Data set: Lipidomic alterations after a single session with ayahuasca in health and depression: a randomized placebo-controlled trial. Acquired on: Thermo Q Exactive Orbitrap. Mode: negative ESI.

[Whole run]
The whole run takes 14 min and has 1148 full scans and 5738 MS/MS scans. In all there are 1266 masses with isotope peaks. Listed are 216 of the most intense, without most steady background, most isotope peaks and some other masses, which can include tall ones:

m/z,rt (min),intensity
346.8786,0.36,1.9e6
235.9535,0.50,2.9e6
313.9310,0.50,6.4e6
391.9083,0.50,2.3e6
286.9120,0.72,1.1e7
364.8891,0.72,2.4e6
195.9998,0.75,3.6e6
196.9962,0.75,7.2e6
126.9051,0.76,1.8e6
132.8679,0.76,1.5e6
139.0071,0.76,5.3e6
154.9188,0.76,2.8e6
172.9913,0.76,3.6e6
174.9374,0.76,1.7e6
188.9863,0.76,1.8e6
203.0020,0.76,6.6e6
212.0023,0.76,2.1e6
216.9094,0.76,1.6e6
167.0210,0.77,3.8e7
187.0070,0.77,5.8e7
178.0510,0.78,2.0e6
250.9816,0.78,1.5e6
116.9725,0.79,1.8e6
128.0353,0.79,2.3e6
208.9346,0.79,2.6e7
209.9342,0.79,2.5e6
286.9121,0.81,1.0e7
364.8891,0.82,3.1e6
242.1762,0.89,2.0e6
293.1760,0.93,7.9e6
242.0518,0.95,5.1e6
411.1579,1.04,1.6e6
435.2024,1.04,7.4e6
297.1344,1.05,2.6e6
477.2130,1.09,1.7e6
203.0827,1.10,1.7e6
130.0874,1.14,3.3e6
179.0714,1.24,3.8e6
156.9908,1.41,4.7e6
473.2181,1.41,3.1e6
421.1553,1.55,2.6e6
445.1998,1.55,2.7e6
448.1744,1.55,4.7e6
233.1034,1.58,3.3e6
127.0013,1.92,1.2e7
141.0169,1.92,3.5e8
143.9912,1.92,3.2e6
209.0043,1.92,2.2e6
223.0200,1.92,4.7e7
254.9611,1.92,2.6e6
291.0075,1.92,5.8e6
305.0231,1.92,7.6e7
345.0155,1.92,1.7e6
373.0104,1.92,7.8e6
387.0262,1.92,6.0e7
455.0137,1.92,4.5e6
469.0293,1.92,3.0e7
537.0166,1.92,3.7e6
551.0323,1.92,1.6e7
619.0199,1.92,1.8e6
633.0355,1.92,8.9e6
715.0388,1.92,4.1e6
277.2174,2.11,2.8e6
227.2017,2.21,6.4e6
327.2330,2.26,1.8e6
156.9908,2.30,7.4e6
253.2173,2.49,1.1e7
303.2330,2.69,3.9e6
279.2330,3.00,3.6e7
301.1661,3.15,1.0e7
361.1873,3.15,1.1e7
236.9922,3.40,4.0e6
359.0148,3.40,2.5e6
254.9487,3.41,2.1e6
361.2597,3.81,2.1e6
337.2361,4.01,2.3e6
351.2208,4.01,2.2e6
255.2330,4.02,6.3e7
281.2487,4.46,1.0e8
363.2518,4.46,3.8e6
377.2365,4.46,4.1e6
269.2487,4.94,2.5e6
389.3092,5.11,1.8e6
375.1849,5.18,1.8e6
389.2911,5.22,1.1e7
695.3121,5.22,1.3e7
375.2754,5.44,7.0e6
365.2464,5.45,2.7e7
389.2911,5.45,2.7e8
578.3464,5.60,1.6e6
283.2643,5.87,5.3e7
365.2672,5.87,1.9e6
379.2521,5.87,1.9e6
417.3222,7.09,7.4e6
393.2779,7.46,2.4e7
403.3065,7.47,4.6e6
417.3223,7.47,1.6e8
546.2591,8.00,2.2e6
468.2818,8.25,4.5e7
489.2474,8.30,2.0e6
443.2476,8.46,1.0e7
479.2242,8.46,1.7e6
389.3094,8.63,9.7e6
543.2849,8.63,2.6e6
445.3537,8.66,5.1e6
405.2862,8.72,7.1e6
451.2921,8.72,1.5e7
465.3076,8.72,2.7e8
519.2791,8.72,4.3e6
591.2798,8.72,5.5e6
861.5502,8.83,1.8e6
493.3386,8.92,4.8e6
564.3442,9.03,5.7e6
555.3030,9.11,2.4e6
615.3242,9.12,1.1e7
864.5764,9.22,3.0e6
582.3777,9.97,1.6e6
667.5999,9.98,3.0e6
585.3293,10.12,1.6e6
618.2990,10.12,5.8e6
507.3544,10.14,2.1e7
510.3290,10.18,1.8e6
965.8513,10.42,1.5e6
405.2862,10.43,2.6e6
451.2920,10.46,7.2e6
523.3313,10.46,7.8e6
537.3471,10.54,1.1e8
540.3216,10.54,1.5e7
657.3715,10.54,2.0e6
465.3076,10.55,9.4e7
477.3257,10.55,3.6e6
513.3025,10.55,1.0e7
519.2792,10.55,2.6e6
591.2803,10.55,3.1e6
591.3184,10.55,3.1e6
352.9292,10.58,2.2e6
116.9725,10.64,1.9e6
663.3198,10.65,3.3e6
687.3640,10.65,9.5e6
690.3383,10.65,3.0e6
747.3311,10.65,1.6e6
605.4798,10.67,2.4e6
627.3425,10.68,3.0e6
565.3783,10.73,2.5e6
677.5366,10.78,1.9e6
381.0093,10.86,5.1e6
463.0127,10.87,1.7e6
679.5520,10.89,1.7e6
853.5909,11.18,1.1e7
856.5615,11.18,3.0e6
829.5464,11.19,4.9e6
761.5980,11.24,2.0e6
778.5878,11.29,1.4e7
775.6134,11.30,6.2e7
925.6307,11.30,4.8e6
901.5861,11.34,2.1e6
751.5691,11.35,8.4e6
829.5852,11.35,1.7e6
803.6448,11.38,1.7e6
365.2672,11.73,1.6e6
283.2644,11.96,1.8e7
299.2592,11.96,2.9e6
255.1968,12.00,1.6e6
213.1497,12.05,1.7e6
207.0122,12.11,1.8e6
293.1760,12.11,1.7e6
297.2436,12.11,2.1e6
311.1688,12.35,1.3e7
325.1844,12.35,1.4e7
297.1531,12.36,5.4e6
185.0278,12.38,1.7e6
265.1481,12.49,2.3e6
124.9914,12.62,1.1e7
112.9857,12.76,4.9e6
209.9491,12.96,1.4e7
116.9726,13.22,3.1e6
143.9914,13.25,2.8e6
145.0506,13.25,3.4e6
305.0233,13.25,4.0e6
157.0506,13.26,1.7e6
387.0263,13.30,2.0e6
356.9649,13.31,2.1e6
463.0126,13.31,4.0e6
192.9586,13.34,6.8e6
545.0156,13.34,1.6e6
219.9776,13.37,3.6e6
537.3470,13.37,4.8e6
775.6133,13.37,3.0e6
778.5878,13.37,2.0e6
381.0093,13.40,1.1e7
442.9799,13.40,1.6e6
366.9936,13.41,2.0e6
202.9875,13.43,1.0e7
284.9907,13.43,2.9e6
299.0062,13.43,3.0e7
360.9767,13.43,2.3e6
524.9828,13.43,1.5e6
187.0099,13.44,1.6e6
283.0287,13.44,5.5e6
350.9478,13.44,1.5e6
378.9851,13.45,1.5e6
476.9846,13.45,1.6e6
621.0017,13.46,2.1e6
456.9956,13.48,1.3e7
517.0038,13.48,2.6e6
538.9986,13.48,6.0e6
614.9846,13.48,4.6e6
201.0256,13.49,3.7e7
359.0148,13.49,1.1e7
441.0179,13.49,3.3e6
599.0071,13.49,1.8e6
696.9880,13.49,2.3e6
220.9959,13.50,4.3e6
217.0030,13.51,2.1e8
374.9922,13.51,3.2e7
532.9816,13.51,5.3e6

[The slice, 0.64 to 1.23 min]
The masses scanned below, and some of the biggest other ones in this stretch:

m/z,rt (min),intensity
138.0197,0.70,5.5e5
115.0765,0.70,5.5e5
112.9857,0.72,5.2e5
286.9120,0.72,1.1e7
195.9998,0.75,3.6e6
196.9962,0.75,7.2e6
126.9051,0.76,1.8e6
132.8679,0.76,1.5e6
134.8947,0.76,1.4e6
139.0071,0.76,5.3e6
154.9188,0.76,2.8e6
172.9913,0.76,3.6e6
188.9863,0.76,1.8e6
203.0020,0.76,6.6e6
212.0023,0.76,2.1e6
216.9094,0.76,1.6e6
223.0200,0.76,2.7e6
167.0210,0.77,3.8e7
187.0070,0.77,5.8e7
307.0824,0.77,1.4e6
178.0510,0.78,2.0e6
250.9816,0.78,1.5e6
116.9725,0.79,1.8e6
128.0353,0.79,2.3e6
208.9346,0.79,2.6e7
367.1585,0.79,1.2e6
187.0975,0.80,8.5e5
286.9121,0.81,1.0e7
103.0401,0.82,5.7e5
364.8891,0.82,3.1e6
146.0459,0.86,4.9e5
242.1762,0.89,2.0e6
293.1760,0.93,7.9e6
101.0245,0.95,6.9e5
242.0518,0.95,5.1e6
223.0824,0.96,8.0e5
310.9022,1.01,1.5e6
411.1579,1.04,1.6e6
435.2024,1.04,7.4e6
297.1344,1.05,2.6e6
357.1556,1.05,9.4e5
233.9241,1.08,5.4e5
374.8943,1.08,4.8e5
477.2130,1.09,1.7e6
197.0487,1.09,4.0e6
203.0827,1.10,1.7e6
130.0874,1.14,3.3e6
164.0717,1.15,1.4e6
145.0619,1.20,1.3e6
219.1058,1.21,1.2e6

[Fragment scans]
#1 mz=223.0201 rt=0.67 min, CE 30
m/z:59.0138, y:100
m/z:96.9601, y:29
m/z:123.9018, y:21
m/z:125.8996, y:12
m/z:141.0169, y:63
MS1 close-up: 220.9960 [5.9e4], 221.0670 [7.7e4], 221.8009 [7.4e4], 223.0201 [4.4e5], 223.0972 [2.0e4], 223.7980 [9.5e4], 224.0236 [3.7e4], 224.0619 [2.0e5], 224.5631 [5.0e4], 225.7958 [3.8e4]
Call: Likely salt cluster ion: C6H9O6Na2-.

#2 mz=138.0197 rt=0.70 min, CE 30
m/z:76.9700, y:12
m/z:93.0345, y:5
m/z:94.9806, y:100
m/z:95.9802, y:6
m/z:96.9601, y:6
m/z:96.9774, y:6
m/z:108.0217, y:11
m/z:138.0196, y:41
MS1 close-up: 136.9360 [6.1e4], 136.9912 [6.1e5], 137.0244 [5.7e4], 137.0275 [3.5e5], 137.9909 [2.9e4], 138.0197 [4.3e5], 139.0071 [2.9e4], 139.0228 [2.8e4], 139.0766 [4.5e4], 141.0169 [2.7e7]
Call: Ion formula C6H4NO3-; adduct and structure open. Some main peaks are unassigned, so the spectrum may be mixed.

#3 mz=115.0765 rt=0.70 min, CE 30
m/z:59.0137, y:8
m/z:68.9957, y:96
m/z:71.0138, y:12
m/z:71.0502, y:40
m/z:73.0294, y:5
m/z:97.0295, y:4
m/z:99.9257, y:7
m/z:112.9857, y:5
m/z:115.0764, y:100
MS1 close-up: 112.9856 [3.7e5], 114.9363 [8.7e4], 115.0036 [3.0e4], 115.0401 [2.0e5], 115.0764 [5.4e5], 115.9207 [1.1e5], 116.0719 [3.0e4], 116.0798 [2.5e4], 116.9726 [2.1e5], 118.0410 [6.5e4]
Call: C6H11O2-; most likely C6H12O2 as [M-H]-. No structure assigned.

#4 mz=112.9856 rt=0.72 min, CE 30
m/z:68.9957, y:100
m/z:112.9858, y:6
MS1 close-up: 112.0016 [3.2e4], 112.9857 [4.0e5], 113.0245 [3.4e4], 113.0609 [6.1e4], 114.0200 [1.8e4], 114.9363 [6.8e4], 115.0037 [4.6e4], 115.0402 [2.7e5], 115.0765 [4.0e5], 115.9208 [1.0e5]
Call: Tentatively Trifluoroacetic acid, O=C(O)C(F)(F)F (C2HF3O2, [M-H]-).
Peak formulas, by exact mass: m/z 112.9858 C2F3O2- (precursor) | m/z 68.9957 CF3-
Ranked candidates for C2HF3O2 [M-H]-: Trifluoroacetic acid, O=C(O)C(F)(F)F, p=0.69 | none of these, p=0.31

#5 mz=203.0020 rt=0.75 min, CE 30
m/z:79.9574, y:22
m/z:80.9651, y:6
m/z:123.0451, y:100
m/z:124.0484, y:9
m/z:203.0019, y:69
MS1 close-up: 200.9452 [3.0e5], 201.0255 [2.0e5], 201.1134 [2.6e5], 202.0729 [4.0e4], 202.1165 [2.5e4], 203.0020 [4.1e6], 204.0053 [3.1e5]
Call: C7H7O5S-; most likely C7H8O5S as [M-H]-. No structure assigned.
Peak formulas, by exact mass: m/z 203.0019 C7H7O5S- (precursor) | m/z 123.0451 C7H7O2- | m/z 80.9651 HO3S-

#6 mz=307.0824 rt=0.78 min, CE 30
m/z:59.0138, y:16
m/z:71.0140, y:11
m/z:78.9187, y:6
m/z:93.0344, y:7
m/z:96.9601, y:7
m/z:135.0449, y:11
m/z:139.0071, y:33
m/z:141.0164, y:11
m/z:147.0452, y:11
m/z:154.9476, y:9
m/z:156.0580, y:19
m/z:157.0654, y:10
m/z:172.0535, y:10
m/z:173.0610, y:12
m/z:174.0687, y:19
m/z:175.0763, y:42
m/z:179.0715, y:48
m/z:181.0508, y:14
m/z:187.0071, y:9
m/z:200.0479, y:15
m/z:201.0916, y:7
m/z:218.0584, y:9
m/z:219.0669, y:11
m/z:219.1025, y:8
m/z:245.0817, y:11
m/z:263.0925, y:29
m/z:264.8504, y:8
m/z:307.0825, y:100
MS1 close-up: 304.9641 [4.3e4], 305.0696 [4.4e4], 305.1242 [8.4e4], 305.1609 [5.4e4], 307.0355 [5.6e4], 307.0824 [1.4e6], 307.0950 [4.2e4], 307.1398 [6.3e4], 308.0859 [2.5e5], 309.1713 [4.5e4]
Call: Ion formula C15H15O7-; adduct and structure open.
Peak formulas, by exact mass: m/z 307.0825 C15H15O7- (precursor) | m/z 263.0925 C14H15O5- | m/z 245.0817 C14H13O4- | m/z 219.1025 C13H15O3- | m/z 219.0669 C12H11O4- | m/z 218.0584 C12H10O4-• | m/z 201.0916 C13H13O2- | m/z 200.0479 C12H8O3-• | m/z 181.0508 C9H9O4- | m/z 179.0715 C10H11O3- | m/z 175.0763 C11H11O2- | m/z 174.0687 C11H10O2-• | m/z 173.0610 C11H9O2- | m/z 172.0535 C11H8O2-• | m/z 157.0654 C11H9O- | m/z 156.0580 C11H8O-• | m/z 147.0452 C9H7O2- | m/z 135.0449 C8H7O2- | m/z 93.0344 C6H5O- | m/z 71.0140 C3H3O2- | m/z 59.0138 C2H3O2-

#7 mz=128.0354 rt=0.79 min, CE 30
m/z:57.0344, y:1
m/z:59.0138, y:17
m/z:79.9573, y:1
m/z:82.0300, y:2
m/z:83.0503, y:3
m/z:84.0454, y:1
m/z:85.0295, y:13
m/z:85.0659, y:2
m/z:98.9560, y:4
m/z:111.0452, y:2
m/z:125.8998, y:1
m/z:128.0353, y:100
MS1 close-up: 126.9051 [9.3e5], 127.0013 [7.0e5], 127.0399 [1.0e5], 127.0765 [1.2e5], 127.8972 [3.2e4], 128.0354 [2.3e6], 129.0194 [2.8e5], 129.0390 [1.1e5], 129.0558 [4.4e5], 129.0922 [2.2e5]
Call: Ion formula C5H6NO3-; adduct and structure open.
Peak formulas, by exact mass: m/z 128.0353 C5H6NO3- (precursor) | m/z 85.0295 C4H5O2- | m/z 84.0454 C4H6NO- | m/z 82.0300 C4H4NO- | m/z 59.0138 C2H3O2- | m/z 57.0344 C3H5O-

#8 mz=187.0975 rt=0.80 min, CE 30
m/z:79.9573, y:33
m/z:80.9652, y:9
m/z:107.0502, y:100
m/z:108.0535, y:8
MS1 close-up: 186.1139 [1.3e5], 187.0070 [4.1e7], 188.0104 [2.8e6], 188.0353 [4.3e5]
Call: C9H15O4-; most likely C9H16O4 as [M-H]-. No structure assigned.
Peak formulas, by exact mass: m/z 107.0502 C7H7O-
Ranked candidates for C9H16O4 [M-H]-: 3,4-dimethylheptanedioic acid, CC(CCC(=O)O)C(C)CC(=O)O, p=0.09 | Azelaic acid, O=C(O)CCCCCCCC(=O)O, p=0.05 | none of these, p=0.86

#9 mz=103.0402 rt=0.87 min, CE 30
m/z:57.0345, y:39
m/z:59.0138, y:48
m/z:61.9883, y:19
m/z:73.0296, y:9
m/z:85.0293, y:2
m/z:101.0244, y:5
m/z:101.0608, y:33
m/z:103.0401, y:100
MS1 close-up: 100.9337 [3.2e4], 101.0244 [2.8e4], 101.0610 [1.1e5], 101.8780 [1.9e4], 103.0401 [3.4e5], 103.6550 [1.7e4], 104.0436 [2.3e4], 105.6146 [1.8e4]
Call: Ion formula C4H7O3-; adduct and structure open. Likely class: Hydroxy acids and derivatives.
Peak formulas, by exact mass: m/z 103.0401 C4H7O3- (precursor) | m/z 85.0293 C4H5O2- | m/z 73.0296 C3H5O2- | m/z 59.0138 C2H3O2- | m/z 57.0345 C3H5O-

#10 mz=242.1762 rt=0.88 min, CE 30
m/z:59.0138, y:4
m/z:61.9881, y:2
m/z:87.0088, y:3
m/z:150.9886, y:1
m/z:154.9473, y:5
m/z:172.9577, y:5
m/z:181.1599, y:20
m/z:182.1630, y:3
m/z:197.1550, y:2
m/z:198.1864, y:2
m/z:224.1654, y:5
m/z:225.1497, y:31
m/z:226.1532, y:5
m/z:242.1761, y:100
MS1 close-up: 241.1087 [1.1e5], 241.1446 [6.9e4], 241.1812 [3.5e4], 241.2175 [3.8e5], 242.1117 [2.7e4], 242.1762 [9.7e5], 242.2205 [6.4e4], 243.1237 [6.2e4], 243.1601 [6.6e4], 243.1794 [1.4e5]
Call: C13H24NO3-; most likely C13H25NO3 as [M-H]-. No structure assigned.
Peak formulas, by exact mass: m/z 242.1761 C13H24NO3- (precursor) | m/z 225.1497 C13H21O3- | m/z 224.1654 C13H22NO2- | m/z 198.1864 C12H24NO- | m/z 197.1550 C12H21O2- | m/z 181.1599 C12H21O- | m/z 87.0088 C3H3O3- | m/z 59.0138 C2H3O2-
Ranked candidates for C13H25NO3 [M-H]-: 13-amino-13-oxotridecanoic acid, NC(=O)CCCCCCCCCCCC(=O)O (in silico), p=0.11 | none of these, p=0.89

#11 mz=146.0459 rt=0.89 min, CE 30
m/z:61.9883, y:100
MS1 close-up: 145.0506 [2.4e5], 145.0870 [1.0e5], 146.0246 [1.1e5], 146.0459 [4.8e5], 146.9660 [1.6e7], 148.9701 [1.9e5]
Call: Ion formula C5H8NO4-; adduct and structure open.

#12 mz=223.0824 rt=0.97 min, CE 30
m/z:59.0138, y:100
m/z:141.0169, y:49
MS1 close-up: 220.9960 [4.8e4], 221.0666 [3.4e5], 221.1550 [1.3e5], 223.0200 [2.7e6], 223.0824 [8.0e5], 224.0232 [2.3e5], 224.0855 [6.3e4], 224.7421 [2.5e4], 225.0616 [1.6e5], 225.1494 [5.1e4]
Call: Ion formula C8H15O7-; adduct and structure open.
Peak formulas, by exact mass: m/z 59.0138 C2H3O2-
Ranked candidates for C6H12O5 [M+CH3COO]-: Rhamnose, CC1OC(O)C(O)C(O)C1O, p=0.48 | 1,5-anhydro-glucitol, OCC1OCC(O)C(O)C1O, p=0.08 | none of these, p=0.44

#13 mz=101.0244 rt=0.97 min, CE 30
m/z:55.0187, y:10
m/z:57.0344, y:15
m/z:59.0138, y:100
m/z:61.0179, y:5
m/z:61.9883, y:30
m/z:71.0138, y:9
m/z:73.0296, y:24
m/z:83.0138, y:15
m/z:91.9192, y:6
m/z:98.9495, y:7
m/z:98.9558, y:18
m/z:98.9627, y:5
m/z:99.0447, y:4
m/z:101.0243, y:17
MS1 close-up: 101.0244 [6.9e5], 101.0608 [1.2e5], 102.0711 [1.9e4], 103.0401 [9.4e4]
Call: Ion formula C4H5O3-; adduct and structure open.
Peak formulas, by exact mass: m/z 101.0243 C4H5O3- (precursor) | m/z 83.0138 C4H3O2- | m/z 73.0296 C3H5O2- | m/z 71.0138 C3H3O2- | m/z 59.0138 C2H3O2- | m/z 57.0344 C3H5O- | m/z 55.0187 C3H3O-

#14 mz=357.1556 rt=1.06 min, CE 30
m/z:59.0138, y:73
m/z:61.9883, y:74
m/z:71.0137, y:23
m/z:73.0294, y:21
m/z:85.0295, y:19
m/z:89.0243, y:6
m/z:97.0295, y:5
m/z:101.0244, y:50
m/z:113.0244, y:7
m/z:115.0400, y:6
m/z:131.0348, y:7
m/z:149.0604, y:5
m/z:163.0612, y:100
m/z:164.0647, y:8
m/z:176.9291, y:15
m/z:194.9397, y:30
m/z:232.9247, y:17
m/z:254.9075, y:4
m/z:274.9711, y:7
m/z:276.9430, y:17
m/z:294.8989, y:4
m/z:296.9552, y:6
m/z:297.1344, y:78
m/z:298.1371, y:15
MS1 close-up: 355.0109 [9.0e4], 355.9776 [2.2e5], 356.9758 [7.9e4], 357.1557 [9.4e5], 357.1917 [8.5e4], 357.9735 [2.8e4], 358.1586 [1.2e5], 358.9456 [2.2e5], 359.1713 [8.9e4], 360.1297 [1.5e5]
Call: Ion formula C17H25O8-; adduct and structure open.
Peak formulas, by exact mass: m/z 297.1344 C15H21O6- | m/z 163.0612 C6H11O5- | m/z 149.0604 C9H9O2- | m/z 131.0348 C5H7O4- | m/z 115.0400 C5H7O3- | m/z 113.0244 C5H5O3- | m/z 101.0244 C4H5O3- | m/z 97.0295 C5H5O2- | m/z 89.0243 C3H5O3- | m/z 85.0295 C4H5O2- | m/z 73.0294 C3H5O2- | m/z 71.0137 C3H3O2- | m/z 59.0138 C2H3O2-

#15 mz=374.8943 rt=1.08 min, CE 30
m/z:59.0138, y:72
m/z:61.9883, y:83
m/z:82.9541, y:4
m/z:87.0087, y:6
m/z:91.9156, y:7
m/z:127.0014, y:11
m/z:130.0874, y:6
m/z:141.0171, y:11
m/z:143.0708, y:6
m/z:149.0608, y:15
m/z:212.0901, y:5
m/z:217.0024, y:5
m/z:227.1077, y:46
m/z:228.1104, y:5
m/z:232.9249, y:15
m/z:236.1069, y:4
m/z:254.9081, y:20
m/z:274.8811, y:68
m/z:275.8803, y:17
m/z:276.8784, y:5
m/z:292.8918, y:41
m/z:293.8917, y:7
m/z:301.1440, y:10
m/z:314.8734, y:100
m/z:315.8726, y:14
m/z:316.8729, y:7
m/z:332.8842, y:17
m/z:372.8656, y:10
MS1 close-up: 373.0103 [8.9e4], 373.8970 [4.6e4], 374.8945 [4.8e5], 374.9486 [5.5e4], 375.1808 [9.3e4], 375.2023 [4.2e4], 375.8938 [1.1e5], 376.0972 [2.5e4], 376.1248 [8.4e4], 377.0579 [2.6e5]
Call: Likely inorganic or metal-containing ion.

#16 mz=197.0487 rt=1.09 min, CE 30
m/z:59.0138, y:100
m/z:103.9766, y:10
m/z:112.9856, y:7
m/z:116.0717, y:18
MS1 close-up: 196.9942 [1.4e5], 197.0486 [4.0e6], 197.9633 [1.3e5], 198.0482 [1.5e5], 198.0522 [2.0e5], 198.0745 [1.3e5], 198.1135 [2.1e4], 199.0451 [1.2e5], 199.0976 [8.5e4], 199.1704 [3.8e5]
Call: Candidate ion formulas, none certain: C6H13O5S-, score 0.38; C8H10N2O2P-, score 0.11. Fragments with one fitting formula: 59.0138 C2H3O2-.

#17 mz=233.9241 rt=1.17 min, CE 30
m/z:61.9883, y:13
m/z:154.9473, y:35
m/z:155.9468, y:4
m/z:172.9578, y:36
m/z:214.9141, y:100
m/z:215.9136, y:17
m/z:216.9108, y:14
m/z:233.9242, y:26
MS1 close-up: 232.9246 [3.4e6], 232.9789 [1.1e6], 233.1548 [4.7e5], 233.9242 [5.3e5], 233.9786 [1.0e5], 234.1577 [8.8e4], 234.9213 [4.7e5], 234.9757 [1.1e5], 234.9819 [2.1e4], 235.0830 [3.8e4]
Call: Likely inorganic or metal-containing ion. The spectrum may be mixed.

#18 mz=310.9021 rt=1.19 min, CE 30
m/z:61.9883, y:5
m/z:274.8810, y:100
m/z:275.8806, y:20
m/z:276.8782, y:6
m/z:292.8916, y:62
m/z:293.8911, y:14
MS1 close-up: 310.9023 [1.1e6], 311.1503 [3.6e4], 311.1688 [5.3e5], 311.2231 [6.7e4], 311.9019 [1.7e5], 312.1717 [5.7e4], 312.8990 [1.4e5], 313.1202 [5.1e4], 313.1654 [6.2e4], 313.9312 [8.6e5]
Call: Likely inorganic or metal-containing ion.

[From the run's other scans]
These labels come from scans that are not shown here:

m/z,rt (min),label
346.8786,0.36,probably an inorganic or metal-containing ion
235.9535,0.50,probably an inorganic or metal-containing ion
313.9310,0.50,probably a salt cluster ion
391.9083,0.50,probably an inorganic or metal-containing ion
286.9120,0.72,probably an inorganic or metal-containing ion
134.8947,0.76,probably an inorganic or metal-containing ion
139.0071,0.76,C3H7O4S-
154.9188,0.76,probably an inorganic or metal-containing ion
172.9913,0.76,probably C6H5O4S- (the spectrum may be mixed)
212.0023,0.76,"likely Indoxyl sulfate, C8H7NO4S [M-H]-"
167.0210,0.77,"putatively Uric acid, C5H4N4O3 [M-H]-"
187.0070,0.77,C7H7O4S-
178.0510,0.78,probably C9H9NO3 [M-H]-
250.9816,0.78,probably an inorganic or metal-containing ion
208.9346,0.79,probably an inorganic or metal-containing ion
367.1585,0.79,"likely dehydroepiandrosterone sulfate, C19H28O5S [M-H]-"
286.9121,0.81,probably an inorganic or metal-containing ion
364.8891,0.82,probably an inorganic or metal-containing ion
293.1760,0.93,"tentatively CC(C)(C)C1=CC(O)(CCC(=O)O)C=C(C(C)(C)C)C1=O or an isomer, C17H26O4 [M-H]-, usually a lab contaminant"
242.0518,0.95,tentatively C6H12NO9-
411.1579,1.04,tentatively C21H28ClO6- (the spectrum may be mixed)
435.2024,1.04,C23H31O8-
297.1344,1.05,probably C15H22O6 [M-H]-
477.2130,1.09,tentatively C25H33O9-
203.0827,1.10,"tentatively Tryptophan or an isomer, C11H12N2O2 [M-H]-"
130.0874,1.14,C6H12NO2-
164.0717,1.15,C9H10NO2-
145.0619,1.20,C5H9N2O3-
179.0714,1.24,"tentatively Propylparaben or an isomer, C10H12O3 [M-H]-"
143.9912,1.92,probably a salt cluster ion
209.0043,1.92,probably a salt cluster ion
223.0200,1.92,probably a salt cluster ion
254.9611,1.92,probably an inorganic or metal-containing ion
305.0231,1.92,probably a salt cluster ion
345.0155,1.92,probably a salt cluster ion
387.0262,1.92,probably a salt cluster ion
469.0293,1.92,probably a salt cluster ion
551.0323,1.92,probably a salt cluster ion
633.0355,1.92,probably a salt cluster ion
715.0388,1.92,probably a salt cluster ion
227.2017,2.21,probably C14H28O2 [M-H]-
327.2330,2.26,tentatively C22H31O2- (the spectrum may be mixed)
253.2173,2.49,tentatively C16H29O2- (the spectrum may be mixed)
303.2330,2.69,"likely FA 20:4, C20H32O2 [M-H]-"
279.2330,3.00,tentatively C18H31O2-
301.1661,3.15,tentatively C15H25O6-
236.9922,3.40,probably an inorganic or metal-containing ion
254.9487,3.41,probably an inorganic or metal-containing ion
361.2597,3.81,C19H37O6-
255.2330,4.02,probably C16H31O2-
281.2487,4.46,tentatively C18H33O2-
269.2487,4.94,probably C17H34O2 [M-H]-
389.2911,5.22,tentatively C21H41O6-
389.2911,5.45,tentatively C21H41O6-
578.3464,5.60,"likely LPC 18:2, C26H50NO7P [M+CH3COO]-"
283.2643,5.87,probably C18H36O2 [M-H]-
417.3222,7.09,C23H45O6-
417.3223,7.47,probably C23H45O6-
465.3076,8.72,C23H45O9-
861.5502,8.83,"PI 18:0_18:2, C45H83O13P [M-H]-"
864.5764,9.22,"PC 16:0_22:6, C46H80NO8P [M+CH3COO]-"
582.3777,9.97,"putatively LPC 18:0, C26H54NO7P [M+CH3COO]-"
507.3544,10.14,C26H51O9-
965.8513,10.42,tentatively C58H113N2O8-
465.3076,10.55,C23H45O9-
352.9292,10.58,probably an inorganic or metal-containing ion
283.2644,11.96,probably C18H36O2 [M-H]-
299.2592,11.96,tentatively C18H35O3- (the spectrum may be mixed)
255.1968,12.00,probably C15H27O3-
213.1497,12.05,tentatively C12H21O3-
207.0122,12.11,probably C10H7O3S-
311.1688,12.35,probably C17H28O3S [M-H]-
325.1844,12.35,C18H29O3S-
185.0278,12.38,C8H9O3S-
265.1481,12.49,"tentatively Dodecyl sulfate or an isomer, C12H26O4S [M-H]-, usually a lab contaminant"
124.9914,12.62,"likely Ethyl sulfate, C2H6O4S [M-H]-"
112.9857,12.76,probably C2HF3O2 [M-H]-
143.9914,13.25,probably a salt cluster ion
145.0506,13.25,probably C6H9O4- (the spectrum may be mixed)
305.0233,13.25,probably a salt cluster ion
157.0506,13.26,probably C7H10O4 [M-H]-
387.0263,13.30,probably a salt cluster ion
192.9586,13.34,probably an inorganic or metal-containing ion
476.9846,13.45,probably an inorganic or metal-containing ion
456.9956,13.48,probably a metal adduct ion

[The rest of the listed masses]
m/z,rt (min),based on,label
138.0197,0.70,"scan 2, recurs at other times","probably C6H4NO3- (the spectrum may be mixed) (perhaps background, or a peak's tail)"
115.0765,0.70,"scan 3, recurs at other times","probably C6H12O2 [M-H]- (perhaps background, or a peak's tail)"
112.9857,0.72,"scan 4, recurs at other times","tentatively Trifluoroacetic acid, C2HF3O2 [M-H]-, usually a lab contaminant (perhaps background, or a peak's tail)"
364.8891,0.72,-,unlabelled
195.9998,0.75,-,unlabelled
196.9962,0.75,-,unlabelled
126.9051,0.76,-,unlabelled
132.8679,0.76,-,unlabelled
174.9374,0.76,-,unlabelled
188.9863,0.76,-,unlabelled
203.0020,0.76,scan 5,probably C7H8O5S [M-H]-
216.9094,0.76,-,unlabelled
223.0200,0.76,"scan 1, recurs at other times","probably a salt cluster ion (perhaps background, or a peak's tail)"
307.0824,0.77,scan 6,C15H15O7-
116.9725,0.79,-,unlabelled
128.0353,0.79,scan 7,C5H6NO3-
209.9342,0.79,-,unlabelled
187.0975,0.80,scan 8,probably C9H16O4 [M-H]-
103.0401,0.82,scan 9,C4H7O3-
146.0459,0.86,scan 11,C5H8NO4-
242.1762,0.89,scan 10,probably C13H25NO3 [M-H]-
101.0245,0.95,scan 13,C4H5O3-
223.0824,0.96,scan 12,C8H15O7-
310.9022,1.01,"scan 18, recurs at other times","probably an inorganic or metal-containing ion (perhaps background, or a peak's tail)"
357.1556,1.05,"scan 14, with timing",probably [M+CH3COO]- of the molecule that gives 297.1344 (C15H22O6)
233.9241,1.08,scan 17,probably an inorganic or metal-containing ion
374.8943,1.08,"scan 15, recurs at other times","probably an inorganic or metal-containing ion (perhaps background, or a peak's tail)"
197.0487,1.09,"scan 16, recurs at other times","unlabelled (perhaps background, or a peak's tail)"
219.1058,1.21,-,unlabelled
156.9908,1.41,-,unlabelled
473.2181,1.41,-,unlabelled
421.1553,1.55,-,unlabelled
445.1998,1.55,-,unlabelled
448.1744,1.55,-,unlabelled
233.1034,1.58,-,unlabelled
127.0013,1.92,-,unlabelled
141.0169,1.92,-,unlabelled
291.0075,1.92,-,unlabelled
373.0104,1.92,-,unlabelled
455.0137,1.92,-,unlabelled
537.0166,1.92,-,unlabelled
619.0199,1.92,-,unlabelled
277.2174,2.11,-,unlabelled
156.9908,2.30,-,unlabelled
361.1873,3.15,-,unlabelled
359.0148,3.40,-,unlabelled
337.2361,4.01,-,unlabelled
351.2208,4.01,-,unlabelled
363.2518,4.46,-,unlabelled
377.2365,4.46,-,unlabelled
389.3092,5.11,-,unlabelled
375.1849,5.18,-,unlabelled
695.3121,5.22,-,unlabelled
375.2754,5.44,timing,probably [M+HCOO]- of the molecule that gives 389.2911 (tentatively C19H38O4)
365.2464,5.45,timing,probably [M+Cl]- of the molecule that gives 389.2911 (tentatively C19H38O4)
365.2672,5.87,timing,probably [M-H+CH3COONa]- of the molecule that gives 283.2643 (C18H36O2)
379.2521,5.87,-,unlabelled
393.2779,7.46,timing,probably [M+Cl]- of the molecule that gives 417.3223 (C21H42O4)
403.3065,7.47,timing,probably [M+HCOO]- of the molecule that gives 417.3223 (C21H42O4)
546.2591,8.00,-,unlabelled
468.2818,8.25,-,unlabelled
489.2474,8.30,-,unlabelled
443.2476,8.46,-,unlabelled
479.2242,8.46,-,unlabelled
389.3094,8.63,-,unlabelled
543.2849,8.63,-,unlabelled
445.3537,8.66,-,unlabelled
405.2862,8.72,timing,probably [M-H]- of the molecule that gives 465.3076 (C21H42O7)
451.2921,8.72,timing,probably [M+HCOO]- of the molecule that gives 465.3076 (C21H42O7)
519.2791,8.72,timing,probably [M+CF3COO]- of the molecule that gives 465.3076 (C21H42O7)
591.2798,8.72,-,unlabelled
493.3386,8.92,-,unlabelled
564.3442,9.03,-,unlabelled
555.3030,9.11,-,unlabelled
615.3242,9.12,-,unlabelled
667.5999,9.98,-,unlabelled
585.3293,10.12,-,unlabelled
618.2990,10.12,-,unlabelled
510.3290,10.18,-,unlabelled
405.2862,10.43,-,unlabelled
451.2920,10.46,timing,probably [M+HCOO]- of the molecule that gives 465.3076 (C21H42O7)
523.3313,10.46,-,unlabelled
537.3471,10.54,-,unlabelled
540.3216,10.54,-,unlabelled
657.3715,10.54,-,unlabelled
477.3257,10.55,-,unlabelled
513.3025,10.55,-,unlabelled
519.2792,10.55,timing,probably [M+CF3COO]- of the molecule that gives 465.3076 (C21H42O7)
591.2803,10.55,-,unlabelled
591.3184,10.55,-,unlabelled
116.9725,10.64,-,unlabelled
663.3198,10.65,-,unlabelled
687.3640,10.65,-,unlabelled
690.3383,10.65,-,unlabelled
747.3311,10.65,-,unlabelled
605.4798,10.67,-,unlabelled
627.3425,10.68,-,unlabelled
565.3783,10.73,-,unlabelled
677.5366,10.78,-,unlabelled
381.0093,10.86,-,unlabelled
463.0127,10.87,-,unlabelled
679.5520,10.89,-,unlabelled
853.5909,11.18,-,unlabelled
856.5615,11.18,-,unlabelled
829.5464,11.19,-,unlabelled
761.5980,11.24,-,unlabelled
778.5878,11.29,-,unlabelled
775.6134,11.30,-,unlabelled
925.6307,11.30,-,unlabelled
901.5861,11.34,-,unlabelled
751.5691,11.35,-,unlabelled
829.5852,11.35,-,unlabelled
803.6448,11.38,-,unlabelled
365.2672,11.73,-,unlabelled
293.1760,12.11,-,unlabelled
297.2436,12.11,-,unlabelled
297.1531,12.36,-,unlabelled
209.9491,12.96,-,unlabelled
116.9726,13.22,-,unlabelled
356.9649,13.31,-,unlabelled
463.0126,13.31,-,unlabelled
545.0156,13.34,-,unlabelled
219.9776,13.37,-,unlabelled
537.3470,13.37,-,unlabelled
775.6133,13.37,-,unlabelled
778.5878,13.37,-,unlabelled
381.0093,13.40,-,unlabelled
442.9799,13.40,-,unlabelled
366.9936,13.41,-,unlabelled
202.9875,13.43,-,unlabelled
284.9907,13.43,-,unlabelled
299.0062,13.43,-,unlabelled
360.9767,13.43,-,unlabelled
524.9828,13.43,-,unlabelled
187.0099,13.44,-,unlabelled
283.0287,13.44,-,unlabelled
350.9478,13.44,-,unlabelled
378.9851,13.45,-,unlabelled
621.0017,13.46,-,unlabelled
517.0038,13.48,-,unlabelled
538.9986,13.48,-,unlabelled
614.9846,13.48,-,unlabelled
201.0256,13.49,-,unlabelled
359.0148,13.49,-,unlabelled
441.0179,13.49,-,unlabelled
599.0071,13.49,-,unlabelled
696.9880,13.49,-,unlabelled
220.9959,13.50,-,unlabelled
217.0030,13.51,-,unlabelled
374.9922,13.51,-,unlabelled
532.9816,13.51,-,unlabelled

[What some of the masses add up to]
- At 1.05 min, 2 masses probably come from one molecule, C15H22O6: 297.1344 [M-H]- and 357.1556 [M+CH3COO]-.
- At 5.45 min, 3 masses probably come from one molecule, C19H38O4: 389.2911 [M+CH3COO]-, 375.2754 [M+HCOO]- and 365.2464 [M+Cl]-.
- At 5.87 min, 2 masses probably come from one molecule, C18H36O2: 283.2643 [M-H]- and 365.2672 [M-H+CH3COONa]-.
- At 7.47 min, 3 masses probably come from one molecule, C21H42O4: 417.3223 [M+CH3COO]-, 403.3065 [M+HCOO]- and 393.2779 [M+Cl]-.
- At 8.72 min, 4 masses probably come from one molecule, C21H42O7: 465.3076 [M+CH3COO]-, 405.2862 [M-H]-, 451.2921 [M+HCOO]- and 519.2791 [M+CF3COO]-.
- At 10.55 min, 3 masses probably come from one molecule, C21H42O7: 465.3076 [M+CH3COO]-, 451.2920 [M+HCOO]- and 519.2792 [M+CF3COO]-.